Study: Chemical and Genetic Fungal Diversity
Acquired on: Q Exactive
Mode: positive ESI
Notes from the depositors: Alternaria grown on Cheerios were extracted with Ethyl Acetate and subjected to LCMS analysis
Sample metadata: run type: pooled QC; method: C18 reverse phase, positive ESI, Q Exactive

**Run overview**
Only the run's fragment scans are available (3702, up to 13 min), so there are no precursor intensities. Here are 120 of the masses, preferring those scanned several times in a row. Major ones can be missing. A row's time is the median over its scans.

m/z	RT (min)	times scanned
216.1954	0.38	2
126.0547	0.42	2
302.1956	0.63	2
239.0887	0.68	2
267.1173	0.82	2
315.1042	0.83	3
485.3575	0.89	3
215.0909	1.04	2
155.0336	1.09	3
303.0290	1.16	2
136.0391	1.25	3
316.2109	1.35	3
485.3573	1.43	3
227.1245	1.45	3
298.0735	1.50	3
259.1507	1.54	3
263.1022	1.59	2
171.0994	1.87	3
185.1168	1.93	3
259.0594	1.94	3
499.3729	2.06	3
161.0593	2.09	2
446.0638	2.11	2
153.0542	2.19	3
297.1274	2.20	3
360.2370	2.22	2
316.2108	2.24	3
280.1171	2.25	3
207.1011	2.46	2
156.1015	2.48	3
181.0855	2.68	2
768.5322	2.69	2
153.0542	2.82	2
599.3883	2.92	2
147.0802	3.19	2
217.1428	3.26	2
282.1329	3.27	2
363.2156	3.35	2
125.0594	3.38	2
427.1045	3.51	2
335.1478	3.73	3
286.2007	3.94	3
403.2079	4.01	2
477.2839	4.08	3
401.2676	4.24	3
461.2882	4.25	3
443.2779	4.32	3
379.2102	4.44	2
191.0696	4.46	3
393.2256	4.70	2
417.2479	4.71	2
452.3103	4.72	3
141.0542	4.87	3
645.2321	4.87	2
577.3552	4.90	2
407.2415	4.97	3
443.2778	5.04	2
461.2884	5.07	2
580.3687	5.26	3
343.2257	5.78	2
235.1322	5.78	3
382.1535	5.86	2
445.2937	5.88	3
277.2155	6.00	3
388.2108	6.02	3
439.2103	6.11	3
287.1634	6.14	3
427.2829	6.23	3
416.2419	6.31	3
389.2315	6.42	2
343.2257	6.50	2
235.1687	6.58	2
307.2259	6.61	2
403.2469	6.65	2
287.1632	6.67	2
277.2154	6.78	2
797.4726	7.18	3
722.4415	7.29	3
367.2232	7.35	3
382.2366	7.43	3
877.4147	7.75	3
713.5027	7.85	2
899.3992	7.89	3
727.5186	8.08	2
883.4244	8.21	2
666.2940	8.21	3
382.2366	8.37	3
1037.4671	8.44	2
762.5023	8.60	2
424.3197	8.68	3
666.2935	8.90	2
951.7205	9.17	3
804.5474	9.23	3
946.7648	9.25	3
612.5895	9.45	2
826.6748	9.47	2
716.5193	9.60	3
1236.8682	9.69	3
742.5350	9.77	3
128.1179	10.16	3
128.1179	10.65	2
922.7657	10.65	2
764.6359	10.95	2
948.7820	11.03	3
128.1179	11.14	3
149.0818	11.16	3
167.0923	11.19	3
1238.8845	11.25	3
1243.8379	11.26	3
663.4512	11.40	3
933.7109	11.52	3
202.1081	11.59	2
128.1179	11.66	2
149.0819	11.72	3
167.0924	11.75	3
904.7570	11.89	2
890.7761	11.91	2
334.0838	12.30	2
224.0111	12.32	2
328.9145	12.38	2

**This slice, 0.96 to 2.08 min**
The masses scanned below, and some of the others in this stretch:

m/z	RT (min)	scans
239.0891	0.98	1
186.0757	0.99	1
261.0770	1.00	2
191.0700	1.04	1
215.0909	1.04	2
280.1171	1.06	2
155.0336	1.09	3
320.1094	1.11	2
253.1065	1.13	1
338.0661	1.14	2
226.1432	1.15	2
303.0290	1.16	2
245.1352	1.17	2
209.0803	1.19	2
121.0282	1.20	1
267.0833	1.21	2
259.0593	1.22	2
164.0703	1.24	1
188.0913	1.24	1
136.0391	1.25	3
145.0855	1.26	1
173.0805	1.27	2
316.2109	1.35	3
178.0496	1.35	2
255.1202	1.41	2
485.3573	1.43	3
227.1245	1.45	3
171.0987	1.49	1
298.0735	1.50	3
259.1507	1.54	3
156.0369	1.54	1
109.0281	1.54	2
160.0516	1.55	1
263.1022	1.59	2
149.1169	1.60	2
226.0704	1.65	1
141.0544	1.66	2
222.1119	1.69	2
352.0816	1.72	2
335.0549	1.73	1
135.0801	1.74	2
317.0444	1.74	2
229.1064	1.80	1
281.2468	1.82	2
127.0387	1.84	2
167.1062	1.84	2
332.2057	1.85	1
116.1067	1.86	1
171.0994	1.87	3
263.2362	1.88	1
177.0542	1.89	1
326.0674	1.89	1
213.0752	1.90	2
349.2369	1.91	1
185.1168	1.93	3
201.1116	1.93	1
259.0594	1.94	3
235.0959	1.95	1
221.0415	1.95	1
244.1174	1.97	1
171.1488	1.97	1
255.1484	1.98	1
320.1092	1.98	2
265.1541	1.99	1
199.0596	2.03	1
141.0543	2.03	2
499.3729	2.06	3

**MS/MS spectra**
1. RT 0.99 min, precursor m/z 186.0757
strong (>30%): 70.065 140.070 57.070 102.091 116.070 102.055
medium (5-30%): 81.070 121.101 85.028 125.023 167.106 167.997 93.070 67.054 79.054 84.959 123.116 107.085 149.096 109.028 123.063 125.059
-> Ion formula C8H12NO4+; adduct and structure open. (p = 1.00).
Fragment ions:
- 57.070 C4H9+
- 67.054 C5H7+
- 70.065 C4H8N+
- 79.054 C6H7+
- 81.070 C6H9+
- 85.028 C4H5O2+
- 93.070 C7H9+
- 102.055 C4H8NO2+
- 102.091 C5H12NO+
- 109.028 C6H5O2+
- 116.070 C5H10NO2+
- 125.023 C6H5O3+
- 125.059 C7H9O2+
- 140.070 C7H10NO2+

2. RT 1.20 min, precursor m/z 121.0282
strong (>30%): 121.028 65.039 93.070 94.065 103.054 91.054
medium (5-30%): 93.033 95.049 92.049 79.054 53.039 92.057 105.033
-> Ion formula C7H5O2+; adduct and structure open.

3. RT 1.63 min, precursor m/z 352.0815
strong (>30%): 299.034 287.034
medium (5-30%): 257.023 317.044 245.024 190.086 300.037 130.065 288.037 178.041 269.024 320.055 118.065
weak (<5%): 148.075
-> Tentatively CC(=O)Nc1ccc(C(O)C(CO)NC(=O)C(Cl)Cl)cc1 (C13H16Cl2N2O4, [M+NH4]+). (p = 0.67). Class: Benzene and substituted derivatives.
Fragment ions:
- 118.065 C8H8N+
- 130.065 C9H8N+
- 148.075 C9H10NO+
- 178.041 C10H9ClN+
- 190.086 C11H12NO2+
- 245.024 C10H11Cl2N2O+
- 257.023 C11H11Cl2N2O+
- 269.024 C12H11Cl2N2O+
- 287.034 C12H13Cl2N2O2+
- 299.034 C13H13Cl2N2O2+
- 317.044 C13H15Cl2N2O3+
- 320.055 C12H16Cl2N3O3+
Candidates for C13H16Cl2N2O4 [M+NH4]+, with the chance of each:
- 0.67 CC(=O)Nc1ccc(C(O)C(CO)NC(=O)C(Cl)Cl)cc1
- 0.03 CC(=O)Nc1cccc(C(O)C(CO)NC(=O)C(Cl)Cl)c1 (in silico)
- 0.30 none of these

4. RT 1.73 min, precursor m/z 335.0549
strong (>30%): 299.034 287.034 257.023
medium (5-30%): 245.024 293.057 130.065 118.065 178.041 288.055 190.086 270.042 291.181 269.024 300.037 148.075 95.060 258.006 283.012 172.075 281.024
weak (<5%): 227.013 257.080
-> Appears at about the same time as scan 3, and the two masses fit one molecule, C13H16Cl2N2O4, as [M+NH4]+ there and [M+H]+ here. So this ion is probably C13H17Cl2N2O4+.
Fragment ions:
- 95.060 C5H7N2+
- 118.065 C8H8N+
- 130.065 C9H8N+
- 148.075 C9H10NO+
- 172.075 C11H10NO+
- 178.041 C10H9ClN+
- 190.086 C11H12NO2+
- 227.013 C10H9Cl2N2+
- 245.024 C10H11Cl2N2O+
- 257.023 C11H11Cl2N2O+
- 269.024 C12H11Cl2N2O+
- 281.024 C13H11Cl2N2O+
- 287.034 C12H13Cl2N2O2+
- 293.057 C12H17Cl2NO3+•
- 299.034 C13H13Cl2N2O2+
Candidates for C13H16Cl2N2O4 [M+H]+, with the chance of each:
- 0.44 CC(=O)Nc1ccc(C(O)C(CO)NC(=O)C(Cl)Cl)cc1
- 0.56 none of these

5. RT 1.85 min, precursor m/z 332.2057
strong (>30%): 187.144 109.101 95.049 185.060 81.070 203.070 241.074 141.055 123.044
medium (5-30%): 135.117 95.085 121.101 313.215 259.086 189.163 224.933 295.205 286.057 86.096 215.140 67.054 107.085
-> Ion formula probably C16H30NO6+. A better scan would help confirm this.

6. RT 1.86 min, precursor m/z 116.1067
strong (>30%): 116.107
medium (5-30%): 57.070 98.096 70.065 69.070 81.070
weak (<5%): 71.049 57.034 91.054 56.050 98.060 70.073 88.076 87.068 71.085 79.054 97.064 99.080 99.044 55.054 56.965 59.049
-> Ion formula C6H14NO+; adduct and structure open. (p = 1.00).
Fragment ions:
- 55.054 C4H7+
- 56.050 C3H6N+
- 57.034 C3H5O+
- 57.070 C4H9+
- 59.049 C3H7O+
- 69.070 C5H9+
- 70.065 C4H8N+
- 71.049 C4H7O+
- 71.085 C5H11+
- 81.070 C6H9+
- 88.076 C4H10NO+
- 98.096 C6H12N+
- 99.080 C6H11O+
- 116.107 C6H14NO+ precursor

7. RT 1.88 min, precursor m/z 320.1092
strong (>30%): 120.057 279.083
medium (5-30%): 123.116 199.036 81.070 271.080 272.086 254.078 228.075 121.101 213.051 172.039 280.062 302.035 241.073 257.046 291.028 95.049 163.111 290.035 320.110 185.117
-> Likely formula C14H19NO6 ([M+Na]+, ion C14H19NNaO6+). A better scan would help confirm this. (p = 0.72).
Fragment ions:
- 81.070 C6H9+
- 95.049 C6H7O+
- 120.057 C8H8O+•
- 121.101 C9H13+
- 123.116 C9H15+
- 163.111 C11H15O+
- 172.039 C10H6NO2+
- 185.117 C10H17O3+
- 199.036 C10H8NaO3+
- 213.051 C11H10NaO3+
- 228.075 C12H13NaO3+•
- 279.083 C12H16NaO6+
- 320.110 C14H19NNaO6+ precursor

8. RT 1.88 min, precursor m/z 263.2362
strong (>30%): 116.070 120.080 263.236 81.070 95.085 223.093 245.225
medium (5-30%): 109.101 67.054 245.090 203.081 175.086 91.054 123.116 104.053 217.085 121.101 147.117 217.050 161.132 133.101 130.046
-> Precursor loses H2O to 245.225. By mass alone: 161.132 C12H17+, 147.117 C11H15+, 133.101 C10H13+, 123.116 C9H15+, 121.101 C9H13+, 109.101 C8H13+, 95.085 C7H11+, 91.054 C7H7+, 81.070 C6H9+, 67.054 C5H7+.

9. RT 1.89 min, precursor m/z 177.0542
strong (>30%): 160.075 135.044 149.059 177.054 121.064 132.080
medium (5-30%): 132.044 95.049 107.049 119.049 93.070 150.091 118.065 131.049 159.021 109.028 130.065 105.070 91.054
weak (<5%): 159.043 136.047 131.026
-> Ion formula C10H9O3+; adduct and structure open. (p = 0.99).
Fragment ions:
- 91.054 C7H7+
- 93.070 C7H9+
- 95.049 C6H7O+
- 105.070 C8H9+
- 107.049 C7H7O+
- 109.028 C6H5O2+
- 119.049 C8H7O+
- 121.064 C8H9O+
- 131.049 C9H7O+
- 135.044 C8H7O2+
- 149.059 C9H9O2+
- 159.043 C10H7O2+
- 177.054 C10H9O3+ precursor

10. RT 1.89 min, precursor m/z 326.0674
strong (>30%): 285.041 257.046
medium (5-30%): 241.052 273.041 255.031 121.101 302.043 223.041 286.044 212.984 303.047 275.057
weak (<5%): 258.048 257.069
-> Likely iron adduct ion: FeC13H20NO5+. (p = 0.72)

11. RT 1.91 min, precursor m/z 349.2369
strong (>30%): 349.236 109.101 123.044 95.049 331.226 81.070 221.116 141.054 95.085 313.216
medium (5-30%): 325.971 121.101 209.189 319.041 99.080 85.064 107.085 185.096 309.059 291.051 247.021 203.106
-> Ion formula C21H33O4+; adduct and structure open. (p = 1.00).
Fragment ions:
- 81.070 C6H9+
- 85.064 C5H9O+
- 95.049 C6H7O+
- 95.085 C7H11+
- 99.080 C6H11O+
- 107.085 C8H11+
- 109.101 C8H13+
- 121.101 C9H13+
- 123.044 C7H7O2+
- 141.054 C7H9O3+
- 185.096 C13H13O+
- 203.106 C13H15O2+
- 209.189 C14H25O+
- 221.116 C13H17O3+
- 313.216 C21H29O2+
- 331.226 C21H31O3+
- 349.236 C21H33O4+ precursor

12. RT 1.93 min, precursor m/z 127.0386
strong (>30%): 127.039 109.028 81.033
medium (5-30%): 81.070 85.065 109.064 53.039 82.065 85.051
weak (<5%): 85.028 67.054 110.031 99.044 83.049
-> Ion formula C6H7O3+; adduct and structure open. (p = 1.00).
Fragment ions:
- 53.039 C4H5+
- 81.033 C5H5O+
- 83.049 C5H7O+
- 85.028 C4H5O2+
- 99.044 C5H7O2+
- 109.028 C6H5O2+
- 127.039 C6H7O3+ precursor

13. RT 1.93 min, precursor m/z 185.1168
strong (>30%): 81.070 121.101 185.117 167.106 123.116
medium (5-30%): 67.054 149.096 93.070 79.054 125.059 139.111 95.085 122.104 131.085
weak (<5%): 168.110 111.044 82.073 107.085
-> Likely formula C10H16O3 ([M+H]+, ion C10H17O3+). (p = 0.94).
Fragment ions:
- 67.054 C5H7+
- 79.054 C6H7+
- 81.070 C6H9+
- 93.070 C7H9+
- 95.085 C7H11+
- 107.085 C8H11+
- 111.044 C6H7O2+
- 121.101 C9H13+
- 123.116 C9H15+
- 125.059 C7H9O2+
- 131.085 C10H11+
- 139.111 C9H15O+
- 149.096 C10H13O+
- 167.106 C10H15O2+
- 185.117 C10H17O3+ precursor

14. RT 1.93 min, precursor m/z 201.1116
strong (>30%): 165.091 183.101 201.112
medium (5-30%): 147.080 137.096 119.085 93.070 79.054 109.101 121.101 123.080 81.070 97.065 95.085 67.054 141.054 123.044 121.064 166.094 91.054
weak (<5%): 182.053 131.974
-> Likely formula C10H16O4 ([M+H]+, ion C10H17O4+). (p = 0.91).
Fragment ions:
- 67.054 C5H7+
- 79.054 C6H7+
- 81.070 C6H9+
- 91.054 C7H7+
- 93.070 C7H9+
- 95.085 C7H11+
- 97.065 C6H9O+
- 109.101 C8H13+
- 119.085 C9H11+
- 121.064 C8H9O+
- 121.101 C9H13+
- 123.044 C7H7O2+
- 123.080 C8H11O+
- 137.096 C9H13O+
- 141.054 C7H9O3+
- 147.080 C10H11O+
- 165.091 C10H13O2+
- 183.101 C10H15O3+
- 201.112 C10H17O4+ precursor

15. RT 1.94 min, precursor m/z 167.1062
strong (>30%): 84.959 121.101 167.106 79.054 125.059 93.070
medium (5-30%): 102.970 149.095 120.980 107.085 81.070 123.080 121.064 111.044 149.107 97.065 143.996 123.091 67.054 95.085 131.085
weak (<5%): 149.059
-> Likely formula C10H14O2 ([M+H]+, ion C10H15O2+). (p = 0.76).
Fragment ions:
- 67.054 C5H7+
- 79.054 C6H7+
- 81.070 C6H9+
- 93.070 C7H9+
- 95.085 C7H11+
- 97.065 C6H9O+
- 107.085 C8H11+
- 111.044 C6H7O2+
- 121.064 C8H9O+
- 121.101 C9H13+
- 123.080 C8H11O+
- 125.059 C7H9O2+
- 131.085 C10H11+
- 149.095 C10H13O+
- 167.106 C10H15O2+ precursor
Candidates for C10H14O2 [M+H]+, with the chance of each:
- 0.20 Perillic acid, C=C(C)C1CC=C(C(=O)O)CC1
- 0.06 myrtenic acid, CC1(C)C2CC=C(C(=O)O)C1C2
- 0.74 none of these

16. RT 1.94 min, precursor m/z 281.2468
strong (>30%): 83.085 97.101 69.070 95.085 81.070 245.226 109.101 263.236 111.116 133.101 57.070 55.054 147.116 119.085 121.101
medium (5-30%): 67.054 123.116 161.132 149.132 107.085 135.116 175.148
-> Ion formula C18H33O2+; adduct and structure open. (p = 1.00). Class: Fatty Acyls.
Fragment ions:
- 55.054 C4H7+
- 57.070 C4H9+
- 67.054 C5H7+
- 69.070 C5H9+
- 81.070 C6H9+
- 83.085 C6H11+
- 95.085 C7H11+
- 97.101 C7H13+
- 107.085 C8H11+
- 109.101 C8H13+
- 111.116 C8H15+
- 119.085 C9H11+
- 121.101 C9H13+
- 123.116 C9H15+
- 133.101 C10H13+
- 135.116 C10H15+
- 147.116 C11H15+
- 149.132 C11H17+
- 245.226 C18H29+
- 263.236 C18H31O+

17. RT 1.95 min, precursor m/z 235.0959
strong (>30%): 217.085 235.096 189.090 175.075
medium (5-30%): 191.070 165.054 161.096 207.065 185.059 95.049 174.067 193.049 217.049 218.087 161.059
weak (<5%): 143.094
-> Likely formula C13H14O4 ([M+H]+, ion C13H15O4+). (p = 0.82).
Fragment ions:
- 95.049 C6H7O+
- 161.059 C10H9O2+
- 161.096 C11H13O+
- 165.054 C9H9O3+
- 175.075 C11H11O2+
- 185.059 C12H9O2+
- 189.090 C12H13O2+
- 191.070 C11H11O3+
- 193.049 C10H9O4+
- 207.065 C11H11O4+
- 217.085 C13H13O3+
- 235.096 C13H15O4+ precursor

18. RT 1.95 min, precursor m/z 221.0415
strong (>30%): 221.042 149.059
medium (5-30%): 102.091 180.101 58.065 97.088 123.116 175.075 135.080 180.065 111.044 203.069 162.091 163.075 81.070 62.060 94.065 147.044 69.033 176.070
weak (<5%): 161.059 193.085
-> Ion formula probably C9H10NaO5+. A better scan would help confirm this.

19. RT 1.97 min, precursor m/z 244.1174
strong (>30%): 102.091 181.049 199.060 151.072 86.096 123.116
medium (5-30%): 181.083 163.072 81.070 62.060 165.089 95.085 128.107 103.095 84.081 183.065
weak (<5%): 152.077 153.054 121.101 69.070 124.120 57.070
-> Ion formula probably C11H18NO5+. (p = 0.81).
Fragment ions:
- 57.070 C4H9+
- 69.070 C5H9+
- 81.070 C6H9+
- 95.085 C7H11+
- 121.101 C9H13+
- 123.116 C9H15+
- 153.054 C8H9O3+
- 181.049 C9H9O4+
- 183.065 C9H11O4+
- 199.060 C9H11O5+

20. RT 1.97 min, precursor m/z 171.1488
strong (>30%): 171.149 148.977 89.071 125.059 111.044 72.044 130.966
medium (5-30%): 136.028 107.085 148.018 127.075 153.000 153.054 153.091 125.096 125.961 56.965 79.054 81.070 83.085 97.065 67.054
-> Ion formula probably C9H19N2O+. A better scan would help confirm this. Some main peaks are unassigned, so the spectrum may be mixed.

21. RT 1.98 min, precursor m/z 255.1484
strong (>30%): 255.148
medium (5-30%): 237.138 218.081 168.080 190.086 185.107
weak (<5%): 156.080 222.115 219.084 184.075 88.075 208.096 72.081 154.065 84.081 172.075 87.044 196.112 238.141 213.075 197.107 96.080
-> Likely formula C16H18N2O ([M+H]+, ion C16H19N2O+). (p = 0.80). Class: Ergoline and derivatives.
Fragment ions:
- 72.081 C4H10N+
- 84.081 C5H10N+
- 88.075 C4H10NO+
- 96.080 C6H10N+
- 154.065 C11H8N+
- 156.080 C11H10N+
- 168.080 C12H10N+
- 172.075 C11H10NO+
- 184.075 C12H10NO+
- 185.107 C12H13N2+
- 196.112 C14H14N+
- 197.107 C13H13N2+
- 222.115 C15H14N2+•
- 237.138 C16H17N2+
- 255.148 C16H19N2O+ precursor
Candidates for C16H18N2O [M+H]+, with the chance of each:
- 0.14 Epoxyagroclavine, CN1CC2(C)OC2C2c3cccc4[nH]cc(c34)CC21
- 0.03 Setoclavine, CN1CC(C)(O)C=C2c3cccc4[nH]cc(c34)CC21
- 0.83 none of these

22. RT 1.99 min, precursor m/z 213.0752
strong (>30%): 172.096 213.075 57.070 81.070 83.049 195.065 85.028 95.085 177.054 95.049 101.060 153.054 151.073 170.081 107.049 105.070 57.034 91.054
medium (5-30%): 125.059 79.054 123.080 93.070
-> Precursor loses H2O to 195.065, 2 H2O to 177.054, C2H4O2 to 153.054. By mass alone: 153.054 C8H9O3+, 125.059 C7H9O2+, 123.080 C8H11O+, 107.049 C7H7O+, 105.070 C8H9+, 101.060 C5H9O2+, 95.085 C7H11+, 95.049 C6H7O+, 93.070 C7H9+, 91.054 C7H7+, 85.028 C4H5O2+, 83.049 C5H7O+, 81.070 C6H9+, 79.054 C6H7+, 57.070 C4H9+, 57.034 C3H5O+.

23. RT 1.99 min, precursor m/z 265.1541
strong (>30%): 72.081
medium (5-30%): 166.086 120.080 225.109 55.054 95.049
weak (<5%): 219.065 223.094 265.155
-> Tentatively Valylphenylalanine, CC(C)C(N)C(=O)NC(Cc1ccccc1)C(=O)O or a related isomer (C14H20N2O3, [M+H]+). (p = 0.56). Class: Carboxylic acids and derivatives.
Fragment ions:
- 55.054 C4H7+
- 72.081 C4H10N+
- 95.049 C6H7O+
- 120.080 C8H10N+
- 166.086 C9H12NO2+
- 265.155 C14H21N2O3+ precursor

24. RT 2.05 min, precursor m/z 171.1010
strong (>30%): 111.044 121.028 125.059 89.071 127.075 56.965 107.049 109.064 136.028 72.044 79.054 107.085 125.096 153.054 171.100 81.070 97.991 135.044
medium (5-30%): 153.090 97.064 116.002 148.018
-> Likely formula C9H14O3 ([M+H]+, ion C9H15O3+). (p = 0.98).
Fragment ions:
- 79.054 C6H7+
- 81.070 C6H9+
- 97.064 C6H9O+
- 107.049 C7H7O+
- 107.085 C8H11+
- 109.064 C7H9O+
- 111.044 C6H7O2+
- 125.059 C7H9O2+
- 125.096 C8H13O+
- 127.075 C7H11O2+
- 153.090 C9H13O2+
- 171.100 C9H15O3+ precursor

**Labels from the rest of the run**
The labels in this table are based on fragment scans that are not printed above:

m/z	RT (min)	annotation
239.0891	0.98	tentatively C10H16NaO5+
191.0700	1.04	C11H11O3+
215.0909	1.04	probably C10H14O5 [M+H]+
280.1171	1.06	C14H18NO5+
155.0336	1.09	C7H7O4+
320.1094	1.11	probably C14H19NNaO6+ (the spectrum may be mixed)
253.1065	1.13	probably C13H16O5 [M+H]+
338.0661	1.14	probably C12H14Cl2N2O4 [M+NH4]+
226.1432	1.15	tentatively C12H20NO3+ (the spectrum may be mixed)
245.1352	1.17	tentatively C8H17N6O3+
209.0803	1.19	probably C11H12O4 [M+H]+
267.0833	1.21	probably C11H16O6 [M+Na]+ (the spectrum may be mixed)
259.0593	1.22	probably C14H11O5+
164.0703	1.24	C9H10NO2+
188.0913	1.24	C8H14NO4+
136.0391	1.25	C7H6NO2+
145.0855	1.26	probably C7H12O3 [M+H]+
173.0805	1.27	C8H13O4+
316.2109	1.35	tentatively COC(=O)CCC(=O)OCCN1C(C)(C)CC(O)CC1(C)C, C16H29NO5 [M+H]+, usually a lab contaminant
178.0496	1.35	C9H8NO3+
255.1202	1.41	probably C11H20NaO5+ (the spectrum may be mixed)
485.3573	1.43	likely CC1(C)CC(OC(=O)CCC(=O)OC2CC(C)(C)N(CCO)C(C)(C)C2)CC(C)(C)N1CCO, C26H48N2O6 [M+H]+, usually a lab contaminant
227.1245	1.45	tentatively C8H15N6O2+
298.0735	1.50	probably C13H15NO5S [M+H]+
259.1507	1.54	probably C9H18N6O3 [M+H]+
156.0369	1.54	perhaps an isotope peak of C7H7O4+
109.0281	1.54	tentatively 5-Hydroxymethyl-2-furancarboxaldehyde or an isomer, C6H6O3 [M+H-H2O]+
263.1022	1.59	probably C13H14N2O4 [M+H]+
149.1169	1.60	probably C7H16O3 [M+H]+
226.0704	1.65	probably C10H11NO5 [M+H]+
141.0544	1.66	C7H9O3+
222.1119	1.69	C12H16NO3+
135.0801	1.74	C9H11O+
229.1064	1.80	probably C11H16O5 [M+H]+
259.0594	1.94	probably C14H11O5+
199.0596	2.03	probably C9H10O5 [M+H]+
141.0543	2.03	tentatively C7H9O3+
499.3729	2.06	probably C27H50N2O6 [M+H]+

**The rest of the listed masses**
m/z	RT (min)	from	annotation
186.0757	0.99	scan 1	C8H12NO4+
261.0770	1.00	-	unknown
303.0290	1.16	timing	probably [M+H-H2O]+ of the molecule that gives 338.0661 (C12H14Cl2N2O4)
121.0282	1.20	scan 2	probably C7H5O2+
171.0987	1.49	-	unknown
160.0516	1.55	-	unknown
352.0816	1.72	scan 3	tentatively CC(=O)Nc1ccc(C(O)C(CO)NC(=O)C(Cl)Cl)cc1, C13H16Cl2N2O4 [M+NH4]+
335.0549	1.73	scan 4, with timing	probably [M+H]+ of the molecule that gives 352.0816 (tentatively CC(=O)Nc1ccc(C(O)C(CO)NC(=O)C(Cl)Cl)cc1)
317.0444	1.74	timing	probably [M+H-H2O]+ of the molecule that gives 352.0816 (tentatively CC(=O)Nc1ccc(C(O)C(CO)NC(=O)C(Cl)Cl)cc1)
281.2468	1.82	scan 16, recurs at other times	C18H33O2+ (perhaps background, or a peak's tail)
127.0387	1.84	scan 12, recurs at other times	C6H7O3+ (perhaps background, or a peak's tail)
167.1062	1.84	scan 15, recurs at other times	probably C10H14O2 [M+H]+ (perhaps background, or a peak's tail)
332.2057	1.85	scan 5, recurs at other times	tentatively C16H30NO6+ (perhaps background, or a peak's tail)
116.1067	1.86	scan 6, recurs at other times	C6H14NO+ (perhaps background, or a peak's tail)
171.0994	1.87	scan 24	probably C9H14O3 [M+H]+
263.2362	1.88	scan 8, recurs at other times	unknown (perhaps background, or a peak's tail)
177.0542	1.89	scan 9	C10H9O3+
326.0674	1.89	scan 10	probably an iron adduct ion
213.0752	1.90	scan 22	unknown
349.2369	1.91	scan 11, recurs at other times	C21H33O4+ (perhaps background, or a peak's tail)
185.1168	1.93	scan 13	probably C10H16O3 [M+H]+
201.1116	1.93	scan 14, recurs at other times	probably C10H16O4 [M+H]+ (perhaps background, or a peak's tail)
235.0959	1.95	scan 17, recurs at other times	probably C13H14O4 [M+H]+ (perhaps background, or a peak's tail)
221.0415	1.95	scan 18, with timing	probably [M+Na]+ of the molecule that gives 199.0596 (C9H10O5)
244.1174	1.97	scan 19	tentatively C11H18NO5+
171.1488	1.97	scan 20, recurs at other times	tentatively C9H19N2O+ (the spectrum may be mixed) (perhaps background, or a peak's tail)
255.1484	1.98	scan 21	probably C16H18N2O [M+H]+
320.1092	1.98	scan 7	probably C14H19NO6 [M+Na]+
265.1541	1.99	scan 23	tentatively Valylphenylalanine or an isomer, C14H20N2O3 [M+H]+

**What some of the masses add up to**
- At 1.14 min, 2 masses probably come from one molecule, C12H14Cl2N2O4: 338.0661 [M+NH4]+ and 303.0290 [M+H-H2O]+.
- At 1.72 min, 3 masses probably come from one molecule, tentatively CC(=O)Nc1ccc(C(O)C(CO)NC(=O)C(Cl)Cl)cc1 (C13H16Cl2N2O4): 352.0816 [M+NH4]+, 335.0549 [M+H]+ and 317.0444 [M+H-H2O]+.
- At 2.03 min, 2 masses probably come from one molecule, C9H10O5: 199.0596 [M+H]+ and 221.0415 [M+Na]+.